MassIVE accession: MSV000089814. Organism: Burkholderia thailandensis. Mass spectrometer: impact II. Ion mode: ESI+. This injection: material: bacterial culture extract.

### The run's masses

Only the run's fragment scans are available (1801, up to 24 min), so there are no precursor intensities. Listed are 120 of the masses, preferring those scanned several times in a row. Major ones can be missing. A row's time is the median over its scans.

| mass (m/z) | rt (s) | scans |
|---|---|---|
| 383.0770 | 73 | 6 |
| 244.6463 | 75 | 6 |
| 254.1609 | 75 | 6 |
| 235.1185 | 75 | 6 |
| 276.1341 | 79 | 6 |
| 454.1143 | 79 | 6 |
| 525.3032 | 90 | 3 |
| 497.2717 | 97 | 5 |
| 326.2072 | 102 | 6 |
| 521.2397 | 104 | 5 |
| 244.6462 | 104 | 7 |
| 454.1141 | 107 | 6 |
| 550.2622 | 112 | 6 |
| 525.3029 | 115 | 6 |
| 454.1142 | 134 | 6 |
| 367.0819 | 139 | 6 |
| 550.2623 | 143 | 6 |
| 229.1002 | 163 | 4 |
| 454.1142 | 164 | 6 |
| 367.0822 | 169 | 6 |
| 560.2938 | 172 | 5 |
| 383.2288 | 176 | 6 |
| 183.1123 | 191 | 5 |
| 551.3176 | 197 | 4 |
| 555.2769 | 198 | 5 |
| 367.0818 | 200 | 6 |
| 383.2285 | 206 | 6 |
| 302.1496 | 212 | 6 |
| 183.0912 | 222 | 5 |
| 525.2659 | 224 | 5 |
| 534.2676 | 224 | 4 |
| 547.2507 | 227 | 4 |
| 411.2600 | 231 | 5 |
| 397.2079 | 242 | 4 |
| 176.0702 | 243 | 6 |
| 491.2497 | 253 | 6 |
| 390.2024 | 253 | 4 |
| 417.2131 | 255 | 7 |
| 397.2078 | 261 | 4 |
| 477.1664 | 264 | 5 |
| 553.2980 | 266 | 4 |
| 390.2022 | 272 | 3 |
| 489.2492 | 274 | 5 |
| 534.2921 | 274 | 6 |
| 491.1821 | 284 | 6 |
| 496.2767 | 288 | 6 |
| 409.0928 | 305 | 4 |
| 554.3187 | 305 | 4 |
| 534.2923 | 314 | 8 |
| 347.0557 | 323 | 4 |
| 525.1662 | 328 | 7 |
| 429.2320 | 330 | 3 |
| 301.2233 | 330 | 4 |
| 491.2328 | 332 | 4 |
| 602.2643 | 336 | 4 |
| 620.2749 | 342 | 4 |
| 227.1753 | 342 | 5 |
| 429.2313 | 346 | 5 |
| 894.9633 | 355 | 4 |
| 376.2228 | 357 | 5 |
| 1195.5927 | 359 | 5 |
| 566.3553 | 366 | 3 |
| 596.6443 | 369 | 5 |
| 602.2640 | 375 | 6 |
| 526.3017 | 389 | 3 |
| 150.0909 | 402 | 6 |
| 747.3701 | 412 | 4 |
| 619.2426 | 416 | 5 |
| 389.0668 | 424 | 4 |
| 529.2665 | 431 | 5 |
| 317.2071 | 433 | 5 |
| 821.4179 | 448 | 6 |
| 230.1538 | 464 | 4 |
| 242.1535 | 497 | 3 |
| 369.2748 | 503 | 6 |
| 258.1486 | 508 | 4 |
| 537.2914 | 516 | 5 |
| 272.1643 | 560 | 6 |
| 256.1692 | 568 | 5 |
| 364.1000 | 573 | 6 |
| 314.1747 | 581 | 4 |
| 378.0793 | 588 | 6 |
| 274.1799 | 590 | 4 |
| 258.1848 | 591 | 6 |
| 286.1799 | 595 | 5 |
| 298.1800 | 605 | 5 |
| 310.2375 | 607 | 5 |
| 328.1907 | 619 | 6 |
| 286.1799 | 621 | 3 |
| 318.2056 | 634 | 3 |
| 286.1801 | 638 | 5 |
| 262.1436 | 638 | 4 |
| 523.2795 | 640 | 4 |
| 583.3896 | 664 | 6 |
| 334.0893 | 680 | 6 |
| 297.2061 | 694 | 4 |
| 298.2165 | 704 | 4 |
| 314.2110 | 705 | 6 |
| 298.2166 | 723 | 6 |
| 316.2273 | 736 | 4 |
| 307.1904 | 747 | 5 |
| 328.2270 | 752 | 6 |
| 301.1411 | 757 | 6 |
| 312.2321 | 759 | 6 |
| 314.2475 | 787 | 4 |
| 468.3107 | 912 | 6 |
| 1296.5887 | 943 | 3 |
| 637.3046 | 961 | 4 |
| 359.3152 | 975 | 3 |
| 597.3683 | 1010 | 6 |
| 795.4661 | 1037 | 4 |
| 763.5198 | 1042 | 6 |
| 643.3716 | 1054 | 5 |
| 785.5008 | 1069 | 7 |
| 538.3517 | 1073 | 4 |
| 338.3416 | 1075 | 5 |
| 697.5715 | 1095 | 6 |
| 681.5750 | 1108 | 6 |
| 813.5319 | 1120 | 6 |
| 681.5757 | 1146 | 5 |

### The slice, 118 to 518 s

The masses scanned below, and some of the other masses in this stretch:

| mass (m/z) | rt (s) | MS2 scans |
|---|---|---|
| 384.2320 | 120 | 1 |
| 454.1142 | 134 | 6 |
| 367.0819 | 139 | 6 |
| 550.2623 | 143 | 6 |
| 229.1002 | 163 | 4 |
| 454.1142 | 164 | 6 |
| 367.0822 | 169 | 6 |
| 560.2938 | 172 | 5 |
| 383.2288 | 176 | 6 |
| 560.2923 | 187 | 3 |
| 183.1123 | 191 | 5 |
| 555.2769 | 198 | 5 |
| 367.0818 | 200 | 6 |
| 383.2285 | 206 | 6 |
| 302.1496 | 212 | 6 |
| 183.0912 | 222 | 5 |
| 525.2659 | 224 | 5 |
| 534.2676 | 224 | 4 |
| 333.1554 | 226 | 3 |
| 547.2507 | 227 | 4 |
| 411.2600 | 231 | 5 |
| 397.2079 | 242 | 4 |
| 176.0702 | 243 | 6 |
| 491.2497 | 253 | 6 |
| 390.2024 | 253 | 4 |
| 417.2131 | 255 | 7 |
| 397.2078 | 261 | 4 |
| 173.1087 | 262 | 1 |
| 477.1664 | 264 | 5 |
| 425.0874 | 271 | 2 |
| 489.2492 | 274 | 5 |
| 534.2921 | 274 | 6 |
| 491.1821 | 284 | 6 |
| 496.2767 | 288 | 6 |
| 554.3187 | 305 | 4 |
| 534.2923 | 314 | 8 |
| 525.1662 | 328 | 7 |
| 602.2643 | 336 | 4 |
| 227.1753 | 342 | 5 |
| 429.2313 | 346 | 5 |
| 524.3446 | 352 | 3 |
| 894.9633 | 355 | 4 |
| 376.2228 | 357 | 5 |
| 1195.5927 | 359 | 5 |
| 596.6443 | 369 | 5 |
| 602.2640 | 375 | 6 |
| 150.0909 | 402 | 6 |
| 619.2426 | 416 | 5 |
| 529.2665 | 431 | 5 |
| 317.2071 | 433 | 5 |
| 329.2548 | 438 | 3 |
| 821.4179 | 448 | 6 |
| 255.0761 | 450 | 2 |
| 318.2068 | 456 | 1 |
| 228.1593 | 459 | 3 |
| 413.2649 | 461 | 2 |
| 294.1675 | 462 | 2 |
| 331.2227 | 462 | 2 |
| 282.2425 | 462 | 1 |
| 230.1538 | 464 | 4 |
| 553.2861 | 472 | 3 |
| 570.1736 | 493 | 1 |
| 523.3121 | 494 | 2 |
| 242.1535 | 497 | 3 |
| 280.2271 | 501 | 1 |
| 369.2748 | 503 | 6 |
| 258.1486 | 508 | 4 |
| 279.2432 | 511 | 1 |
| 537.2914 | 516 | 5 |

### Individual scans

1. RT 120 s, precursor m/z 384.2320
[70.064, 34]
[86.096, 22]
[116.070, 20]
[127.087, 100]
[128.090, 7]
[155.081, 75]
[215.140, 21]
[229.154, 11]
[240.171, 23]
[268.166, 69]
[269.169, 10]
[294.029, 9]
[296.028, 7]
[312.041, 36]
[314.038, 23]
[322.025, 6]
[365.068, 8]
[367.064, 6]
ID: Fragments with one fitting formula: 155.081 C7H11N2O2+, 127.087 C6H11N2O+, 116.070 C5H10NO2+, 86.096 C5H12N+, 70.064 C4H8N+. Possible markers: 86.096 (leucine or isoleucine immonium), 70.064 (proline immonium).

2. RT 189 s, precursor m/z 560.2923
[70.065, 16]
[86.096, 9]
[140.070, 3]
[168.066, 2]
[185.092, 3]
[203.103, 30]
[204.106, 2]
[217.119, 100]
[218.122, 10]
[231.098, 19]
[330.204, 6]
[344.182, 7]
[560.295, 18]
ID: Composition C24H42N5O10+; not identified further. This scan alone may not settle the call.

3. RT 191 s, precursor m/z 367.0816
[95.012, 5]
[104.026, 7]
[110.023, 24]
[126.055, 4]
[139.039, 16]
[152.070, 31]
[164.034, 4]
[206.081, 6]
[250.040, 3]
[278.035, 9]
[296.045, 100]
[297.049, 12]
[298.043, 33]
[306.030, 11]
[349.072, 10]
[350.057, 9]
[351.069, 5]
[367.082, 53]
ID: C14H21Cl2N2O5+; most likely C14H20Cl2N2O5 as [M+H]+. No structure assigned.

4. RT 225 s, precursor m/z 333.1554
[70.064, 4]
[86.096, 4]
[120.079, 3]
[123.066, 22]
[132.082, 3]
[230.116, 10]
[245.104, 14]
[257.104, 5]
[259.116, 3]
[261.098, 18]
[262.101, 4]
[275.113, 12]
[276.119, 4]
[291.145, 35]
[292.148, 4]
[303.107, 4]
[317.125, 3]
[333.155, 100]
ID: Tentatively COc1cc(Cc2cnc(NC(C)=O)nc2N)cc(OC)c1OC (C16H20N4O4, [M+H]+). (p = 0.54).
Annotated peaks: 333.155 C16H21N4O4+ precursor; 303.107 C14H15N4O4+ (C2H6 lost); 291.145 C14H19N4O3+ (C2H2O lost); 275.113 C13H15N4O3+ (C3H6O lost); 261.098 C12H13N4O3+ (C4H8O lost); 257.104 C15H15NO3+•; 245.104 C14H15NO3+•; 230.116 C12H14N4O+•; 123.066 C5H7N4+; 120.079 C8H10N+; 86.096 C5H12N+; 70.064 C4H8N+
Ranked candidates for C16H20N4O4 [M+H]+: COc1cc(Cc2cnc(NC(C)=O)nc2N)cc(OC)c1OC, p=54%; COc1cc(Cc2cnc(N)nc2NC(C)=O)cc(OC)c1OC (in silico), p=4%; other, p=42%

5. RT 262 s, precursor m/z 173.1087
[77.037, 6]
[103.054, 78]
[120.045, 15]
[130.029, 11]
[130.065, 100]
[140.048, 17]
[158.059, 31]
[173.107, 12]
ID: Fragments with one fitting formula: 130.065 C9H8N+, 103.054 C8H7+. Possible markers: 130.065 (indole methylene).

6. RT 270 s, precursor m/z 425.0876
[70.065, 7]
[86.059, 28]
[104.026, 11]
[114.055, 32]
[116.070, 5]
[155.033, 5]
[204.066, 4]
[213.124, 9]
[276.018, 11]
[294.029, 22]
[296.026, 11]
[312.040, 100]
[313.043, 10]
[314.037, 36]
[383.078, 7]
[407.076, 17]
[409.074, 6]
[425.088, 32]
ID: Tentatively CC(=O)NC(C)C(=O)NC1C2C(=C(O)CC(O)C2O)C(=O)OC1(C)C(Cl)Cl (C16H22Cl2N2O7, [M+H]+). (p = 0.57).
Annotated peaks: 425.088 C16H23Cl2N2O7+ precursor; 407.076 C16H21Cl2N2O6+ (H2O lost); 312.040 C11H16Cl2NO5+; 294.029 C11H14Cl2NO4+; 276.018 C11H12Cl2NO3+; 204.066 C11H10NO3+; 155.033 C7H7O4+; 116.070 C5H10NO2+; 114.055 C5H8NO2+; 104.026 C4H7ClN+; 86.059 C4H8NO+; 70.065 C4H8N+
Ranked candidates for C16H22Cl2N2O7 [M+H]+: CC(=O)NC(C)C(=O)NC1C2C(=C(O)CC(O)C2O)C(=O)OC1(C)C(Cl)Cl, p=57%; other, p=43%

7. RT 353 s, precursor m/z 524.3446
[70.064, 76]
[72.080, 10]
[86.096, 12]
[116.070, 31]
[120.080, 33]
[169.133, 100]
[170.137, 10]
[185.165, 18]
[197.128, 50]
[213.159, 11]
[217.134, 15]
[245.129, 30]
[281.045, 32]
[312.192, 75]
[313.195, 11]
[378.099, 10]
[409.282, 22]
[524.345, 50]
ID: Tentatively CC(C)CC(NC(=O)C(N)C(C)C)C(=O)N1CCCC1C(=O)NC(C(=O)N1CCCC1C(=O)O)C(C)C or a related isomer (C26H45N5O6, [M+H]+). (p = 0.52). Class: Polypeptides.
Annotated peaks: 524.345 C26H46N5O6+ precursor; 312.192 C15H26N3O4+; 245.129 C14H17N2O2+; 217.134 C13H17N2O+; 213.159 C11H21N2O2+; 197.128 C10H17N2O2+; 185.165 C10H21N2O+; 169.133 C9H17N2O+; 120.080 C8H10N+; 116.070 C5H10NO2+; 86.096 C5H12N+; 72.080 C4H10N+; 70.064 C4H8N+
Ranked candidates for C26H45N5O6 [M+H]+: CC(C)CC(NC(=O)C(N)C(C)C)C(=O)N1CCCC1C(=O)NC(C(=O)N1CCCC1C(=O)O)C(C)C, p=14%; other, p=86%

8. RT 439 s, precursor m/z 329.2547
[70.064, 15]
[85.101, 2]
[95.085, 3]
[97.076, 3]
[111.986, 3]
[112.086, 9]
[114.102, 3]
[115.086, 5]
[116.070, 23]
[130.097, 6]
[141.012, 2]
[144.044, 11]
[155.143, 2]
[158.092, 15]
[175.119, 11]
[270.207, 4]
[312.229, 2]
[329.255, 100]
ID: C16H33N4O3+; most likely C16H32N4O3 as [M+H]+. No structure assigned. (p = 0.98). Class: Carboxylic acids and derivatives.
Annotated peaks: 329.255 C16H33N4O3+ precursor; 175.119 C6H15N4O2+; 158.092 C6H12N3O2+; 155.143 C10H19O+; 144.044 C9H6NO+; 130.097 C5H12N3O+; 116.070 C5H10NO2+; 115.086 C5H11N2O+; 114.102 C5H12N3+; 112.086 C5H10N3+; 97.076 C5H9N2+; 95.085 C7H11+; 85.101 C6H13+; 70.064 C4H8N+
Ranked candidates for C16H32N4O3 [M+H]+: C10:0 N-Acyl Arginine, CCCCCCCCCC(=O)NC(CCCNC(=N)N)C(=O)O (in silico), p=13%; other, p=87%

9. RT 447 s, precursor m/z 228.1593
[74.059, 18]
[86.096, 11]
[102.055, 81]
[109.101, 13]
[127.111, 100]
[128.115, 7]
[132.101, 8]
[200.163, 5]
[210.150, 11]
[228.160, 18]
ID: [M+H]+ of C8-homoserine lactone (C12H21NO3); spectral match. C(CCCCCC)C(=O)NC1CCOC1=O No standard was run, so an isomer is possible. Class: Carboxylic acids and derivatives.
Annotated peaks: 228.160 C12H22NO3+ precursor; 200.163 C11H22NO2+ (CO lost); 127.111 C8H15O+; 109.101 C8H13+; 102.055 C4H8NO2+

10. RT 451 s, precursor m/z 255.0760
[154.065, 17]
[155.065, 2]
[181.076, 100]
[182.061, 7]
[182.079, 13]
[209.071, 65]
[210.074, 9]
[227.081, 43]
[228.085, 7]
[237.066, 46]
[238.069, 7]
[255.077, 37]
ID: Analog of 3-(9H-pyrido(3,4-b)indol-1-yl)propanoic acid (O=C(O)CCc1nccc2c1[nH]c1ccccc12); mass difference +13.9793, +O -H2. Ion C14H11N2O3+, neutral C14H10N2O3. The formula is firmer than the structure.
Annotated peaks: 255.077 C14H11N2O3+ precursor; 237.066 C14H9N2O2+ (H2O lost); 209.071 C13H9N2O+ (CH2O2 lost); 181.076 C12H9N2+ (C2H2O3 lost); 154.065 C11H8N+

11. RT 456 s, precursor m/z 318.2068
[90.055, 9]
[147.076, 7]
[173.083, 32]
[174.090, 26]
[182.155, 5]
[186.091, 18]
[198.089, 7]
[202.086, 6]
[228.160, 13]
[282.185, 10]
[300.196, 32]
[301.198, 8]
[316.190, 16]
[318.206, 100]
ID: Composition C19H28NO3+; not identified further. (p = 0.95). Class: Quinolines and derivatives.
Annotated peaks: 318.206 C19H28NO3+ precursor; 282.185 C19H24NO+ (2 H2O lost); 202.086 C12H12NO2+; 186.091 C12H12NO+; 174.090 C11H12NO+; 173.083 C11H11NO+•; 90.055 C3H8NO2+

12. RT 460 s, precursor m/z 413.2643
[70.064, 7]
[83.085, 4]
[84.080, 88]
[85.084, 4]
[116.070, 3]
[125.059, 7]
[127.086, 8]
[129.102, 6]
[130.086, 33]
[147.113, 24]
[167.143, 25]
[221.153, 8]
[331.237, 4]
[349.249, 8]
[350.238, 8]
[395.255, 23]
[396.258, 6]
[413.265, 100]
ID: C21H37N2O6+; most likely C21H36N2O6 as [M+H]+. No structure assigned. (p = 0.98). Class: Carboxylic acids and derivatives.
Annotated peaks: 413.265 C21H37N2O6+ precursor; 331.237 C20H31N2O2+; 221.153 C14H21O2+; 167.143 C11H19O+; 147.113 C6H15N2O2+; 130.086 C6H12NO2+; 129.102 C6H13N2O+; 127.086 C6H11N2O+; 125.059 C7H9O2+; 84.080 C5H10N+; 83.085 C6H11+; 70.064 C4H8N+

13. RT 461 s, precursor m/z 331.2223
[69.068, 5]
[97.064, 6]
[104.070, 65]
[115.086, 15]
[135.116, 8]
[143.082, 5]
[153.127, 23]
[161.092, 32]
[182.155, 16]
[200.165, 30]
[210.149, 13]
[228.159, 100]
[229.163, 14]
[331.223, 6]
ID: Tentative composition C16H31N2O5+. (p = 0.69).
Annotated peaks: 331.223 C16H31N2O5+ precursor; 228.159 C12H22NO3+; 210.149 C12H20NO2+; 200.165 C11H22NO2+; 161.092 C6H13N2O3+; 153.127 C10H17O+; 143.082 C6H11N2O2+; 135.116 C10H15+; 115.086 C5H11N2O+; 104.070 C4H10NO2+; 97.064 C6H9O+
Ranked candidates for C16H30N2O5 [M+H]+: CCCCCCCC(O)CC(=O)NCC(=O)NC(CC)C(=O)O (in silico), p=12%; other, p=88%

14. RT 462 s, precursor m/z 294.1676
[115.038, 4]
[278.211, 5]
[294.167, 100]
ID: Composition C14H25NNaO4+; not identified further. This ion alone may not settle the call.

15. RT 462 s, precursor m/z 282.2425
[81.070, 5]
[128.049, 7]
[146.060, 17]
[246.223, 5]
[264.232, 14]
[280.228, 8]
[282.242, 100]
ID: Composition C17H32NO2+; not identified further.

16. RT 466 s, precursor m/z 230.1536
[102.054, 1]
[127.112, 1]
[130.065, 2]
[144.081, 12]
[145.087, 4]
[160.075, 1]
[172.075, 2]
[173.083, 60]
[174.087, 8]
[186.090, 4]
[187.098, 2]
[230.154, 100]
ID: Tentatively 3-Methyl-2-pentyl-1H-quinolin-4-one, CCCCCc1[nH]c2ccccc2c(=O)c1C (C15H19NO, [M+H]+). (p = 0.62). Class: Quinolines and derivatives.
Annotated peaks: 230.154 C15H20NO+ precursor; 186.090 C12H12NO+ (C3H8 lost); 173.083 C11H11NO+•; 144.081 C10H10N+ (C5H10O lost)
Ranked candidates for C15H19NO [M+H]+: 3-Methyl-2-pentyl-1H-quinolin-4-one, CCCCCc1[nH]c2ccccc2c(=O)c1C, p=62%; 1-Methyl-2-pentyl-4(1H)-quinolinone, CCCCCc1cc(=O)c2ccccc2n1C, p=4%; 2-methyl-3-pentyl-1H-quinolin-4-one, CCCCCc1c(C)[nH]c2ccccc2c1=O, p=4%; other, p=30%

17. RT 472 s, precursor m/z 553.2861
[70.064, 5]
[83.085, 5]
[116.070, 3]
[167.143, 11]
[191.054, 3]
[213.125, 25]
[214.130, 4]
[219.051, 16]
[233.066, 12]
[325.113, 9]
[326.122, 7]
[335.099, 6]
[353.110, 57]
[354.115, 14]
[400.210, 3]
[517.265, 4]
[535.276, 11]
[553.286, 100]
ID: Ranked ion formulas (unconfirmed): C26H41N4O9+, score 0.41. Fragments with one fitting formula: 167.143 C11H19O+, 116.070 C5H10NO2+, 83.085 C6H11+, 70.064 C4H8N+.

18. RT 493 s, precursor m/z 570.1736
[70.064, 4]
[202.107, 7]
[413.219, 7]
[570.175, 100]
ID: Composition C23H37N3NaO6S3+; not identified further. This ion alone may not settle the call.

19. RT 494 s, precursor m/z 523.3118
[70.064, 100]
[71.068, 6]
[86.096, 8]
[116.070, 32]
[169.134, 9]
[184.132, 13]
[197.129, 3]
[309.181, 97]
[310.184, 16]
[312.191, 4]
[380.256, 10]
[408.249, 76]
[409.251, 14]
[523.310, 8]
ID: C26H43N4O7+; most likely C26H42N4O7 as [M+H]+. No structure assigned. (p = 0.96).
Annotated peaks: 523.310 C26H43N4O7+ precursor; 380.256 C25H34NO2+; 309.181 C16H25N2O4+; 184.132 C10H18NO2+; 169.134 C9H17N2O+; 116.070 C5H10NO2+; 86.096 C5H12N+; 70.064 C4H8N+

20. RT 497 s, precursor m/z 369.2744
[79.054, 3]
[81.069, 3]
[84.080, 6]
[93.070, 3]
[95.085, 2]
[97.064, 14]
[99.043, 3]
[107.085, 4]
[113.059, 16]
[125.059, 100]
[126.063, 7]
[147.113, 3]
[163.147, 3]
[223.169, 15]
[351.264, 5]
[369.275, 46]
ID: C20H37N2O4+; most likely C20H36N2O4 as [M+H]+. No structure assigned. (p = 0.77).
Annotated peaks: 369.275 C20H37N2O4+ precursor; 351.264 C20H35N2O3+ (H2O lost); 223.169 C14H23O2+; 125.059 C7H9O2+; 113.059 C6H9O2+; 97.064 C6H9O+; 84.080 C5H10N+

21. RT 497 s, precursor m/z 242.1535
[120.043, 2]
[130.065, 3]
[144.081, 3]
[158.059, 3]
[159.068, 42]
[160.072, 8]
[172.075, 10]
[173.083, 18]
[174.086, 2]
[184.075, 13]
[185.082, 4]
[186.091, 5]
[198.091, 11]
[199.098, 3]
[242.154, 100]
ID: Ranked ion formulas (unconfirmed): C16H20NO+, score 0.96. The first would be C16H19NO as [M+H]+. Assuming C16H20NO+: fragment formulas: 198.091 C13H12NO+, 186.091 C12H12NO+, 184.075 C12H10NO+, 172.075 C11H10NO+, 158.059 C10H8NO+, 144.081 C10H10N+, 130.065 C9H8N+. Mass differences fit C4H8 to 186.091.

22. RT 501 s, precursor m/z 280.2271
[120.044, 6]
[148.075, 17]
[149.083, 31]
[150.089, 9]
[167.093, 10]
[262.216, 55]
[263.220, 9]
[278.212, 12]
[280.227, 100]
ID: C17H30NO2+; most likely C17H29NO2 as [M+H]+. No structure assigned. (p = 0.88).
Annotated peaks: 280.227 C17H30NO2+ precursor; 262.216 C17H28NO+ (H2O lost); 167.093 C9H13NO2+•; 149.083 C9H11NO+•; 148.075 C9H10NO+; 120.044 C7H6NO+

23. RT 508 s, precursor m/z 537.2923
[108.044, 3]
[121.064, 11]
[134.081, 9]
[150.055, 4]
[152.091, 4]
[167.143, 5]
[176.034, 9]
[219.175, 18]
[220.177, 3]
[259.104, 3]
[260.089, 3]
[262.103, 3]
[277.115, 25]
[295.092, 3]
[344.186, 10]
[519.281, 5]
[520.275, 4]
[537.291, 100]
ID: Mass differences fit H2O to 519.281. Fragments with one fitting formula: 134.081 C5H12NO3+, 121.064 C8H9O+, 108.044 C6H6NO+.

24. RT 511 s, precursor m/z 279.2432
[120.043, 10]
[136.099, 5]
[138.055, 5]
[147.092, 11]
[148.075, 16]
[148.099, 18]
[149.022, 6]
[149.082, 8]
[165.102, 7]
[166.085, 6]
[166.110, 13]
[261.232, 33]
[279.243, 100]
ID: C17H31N2O+; most likely C17H30N2O as [M+H]+. No structure assigned. (p = 0.72).
Annotated peaks: 279.243 C17H31N2O+ precursor; 261.232 C17H29N2+ (H2O lost); 166.110 C9H14N2O+•; 165.102 C9H13N2O+; 148.099 C9H12N2+•; 148.075 C9H10NO+; 147.092 C9H11N2+; 136.099 C8H12N2+•; 120.043 C7H6NO+

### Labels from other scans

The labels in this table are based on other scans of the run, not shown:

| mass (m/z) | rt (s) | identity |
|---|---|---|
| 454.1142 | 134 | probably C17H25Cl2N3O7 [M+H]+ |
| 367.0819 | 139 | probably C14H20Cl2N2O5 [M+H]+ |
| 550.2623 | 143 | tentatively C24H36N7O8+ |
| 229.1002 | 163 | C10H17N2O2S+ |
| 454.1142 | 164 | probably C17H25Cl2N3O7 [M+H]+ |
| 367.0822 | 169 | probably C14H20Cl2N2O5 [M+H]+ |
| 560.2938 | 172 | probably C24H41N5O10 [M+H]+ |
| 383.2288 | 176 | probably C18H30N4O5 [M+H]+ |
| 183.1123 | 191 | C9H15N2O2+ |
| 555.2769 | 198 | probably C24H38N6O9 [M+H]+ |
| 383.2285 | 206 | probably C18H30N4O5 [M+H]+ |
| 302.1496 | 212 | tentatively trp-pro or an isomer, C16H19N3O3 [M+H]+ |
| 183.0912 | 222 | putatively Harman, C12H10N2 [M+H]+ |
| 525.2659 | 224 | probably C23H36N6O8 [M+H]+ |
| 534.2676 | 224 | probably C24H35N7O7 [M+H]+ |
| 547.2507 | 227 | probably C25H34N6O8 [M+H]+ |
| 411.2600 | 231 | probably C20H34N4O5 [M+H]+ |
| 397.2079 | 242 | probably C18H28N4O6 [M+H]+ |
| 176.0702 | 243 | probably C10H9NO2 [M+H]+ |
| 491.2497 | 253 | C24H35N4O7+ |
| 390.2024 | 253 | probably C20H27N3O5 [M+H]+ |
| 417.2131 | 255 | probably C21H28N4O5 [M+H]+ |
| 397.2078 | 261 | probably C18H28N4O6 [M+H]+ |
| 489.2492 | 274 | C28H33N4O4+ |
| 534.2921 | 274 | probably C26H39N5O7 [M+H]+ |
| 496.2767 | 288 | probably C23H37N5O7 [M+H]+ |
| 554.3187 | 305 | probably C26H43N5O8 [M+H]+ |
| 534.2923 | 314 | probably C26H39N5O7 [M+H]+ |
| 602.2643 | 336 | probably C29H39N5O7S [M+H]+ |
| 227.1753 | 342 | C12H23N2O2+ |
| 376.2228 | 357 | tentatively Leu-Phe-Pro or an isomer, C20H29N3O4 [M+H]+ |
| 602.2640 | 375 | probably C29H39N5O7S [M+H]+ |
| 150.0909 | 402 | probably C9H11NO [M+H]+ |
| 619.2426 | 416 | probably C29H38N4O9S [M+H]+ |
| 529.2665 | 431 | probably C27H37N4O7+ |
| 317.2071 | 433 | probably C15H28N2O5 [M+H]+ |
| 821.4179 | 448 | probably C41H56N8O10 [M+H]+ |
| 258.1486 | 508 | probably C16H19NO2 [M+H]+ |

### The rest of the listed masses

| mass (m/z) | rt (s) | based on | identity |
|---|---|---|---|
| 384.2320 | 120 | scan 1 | unknown |
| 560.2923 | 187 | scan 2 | probably C24H42N5O10+ |
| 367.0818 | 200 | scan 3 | probably C14H20Cl2N2O5 [M+H]+ |
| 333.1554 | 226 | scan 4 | tentatively COc1cc(Cc2cnc(NC(C)=O)nc2N)cc(OC)c1OC, C16H20N4O4 [M+H]+ |
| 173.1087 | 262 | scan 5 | unknown |
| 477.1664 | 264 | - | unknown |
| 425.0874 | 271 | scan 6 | tentatively CC(=O)NC(C)C(=O)NC1C2C(=C(O)CC(O)C2O)C(=O)OC1(C)C(Cl)Cl, C16H22Cl2N2O7 [M+H]+ |
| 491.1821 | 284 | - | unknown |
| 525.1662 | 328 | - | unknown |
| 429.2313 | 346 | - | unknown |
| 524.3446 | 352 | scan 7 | tentatively CC(C)CC(NC(=O)C(N)C(C)C)C(=O)N1CCCC1C(=O)NC(C(=O)N1CCCC1C(=O)O)C(C)C or an isomer, C26H45N5O6 [M+H]+ |
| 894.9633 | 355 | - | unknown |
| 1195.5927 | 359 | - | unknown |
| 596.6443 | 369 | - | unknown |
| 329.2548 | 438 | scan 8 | probably C16H32N4O3 [M+H]+ |
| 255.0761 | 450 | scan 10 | C14H11N2O3+ |
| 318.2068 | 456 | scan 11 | C19H28NO3+ |
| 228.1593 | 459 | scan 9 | putatively C8-homoserine lactone, C12H21NO3 [M+H]+ |
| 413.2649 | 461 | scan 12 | probably C21H36N2O6 [M+H]+ |
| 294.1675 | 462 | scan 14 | probably C14H25NNaO4+ |
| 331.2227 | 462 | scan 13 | tentatively C16H31N2O5+ |
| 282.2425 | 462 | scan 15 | probably C17H32NO2+ |
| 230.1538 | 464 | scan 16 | tentatively 3-Methyl-2-pentyl-1H-quinolin-4-one, C15H19NO [M+H]+ |
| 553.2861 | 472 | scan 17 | unknown |
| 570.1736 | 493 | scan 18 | probably C23H37N3NaO6S3+ |
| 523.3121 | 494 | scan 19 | probably C26H42N4O7 [M+H]+ |
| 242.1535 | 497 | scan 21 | unknown |
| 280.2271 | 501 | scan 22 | probably C17H29NO2 [M+H]+ |
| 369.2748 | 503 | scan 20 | probably C20H36N2O4 [M+H]+ |
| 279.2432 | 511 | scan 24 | probably C17H30N2O [M+H]+ |
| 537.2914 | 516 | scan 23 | unknown |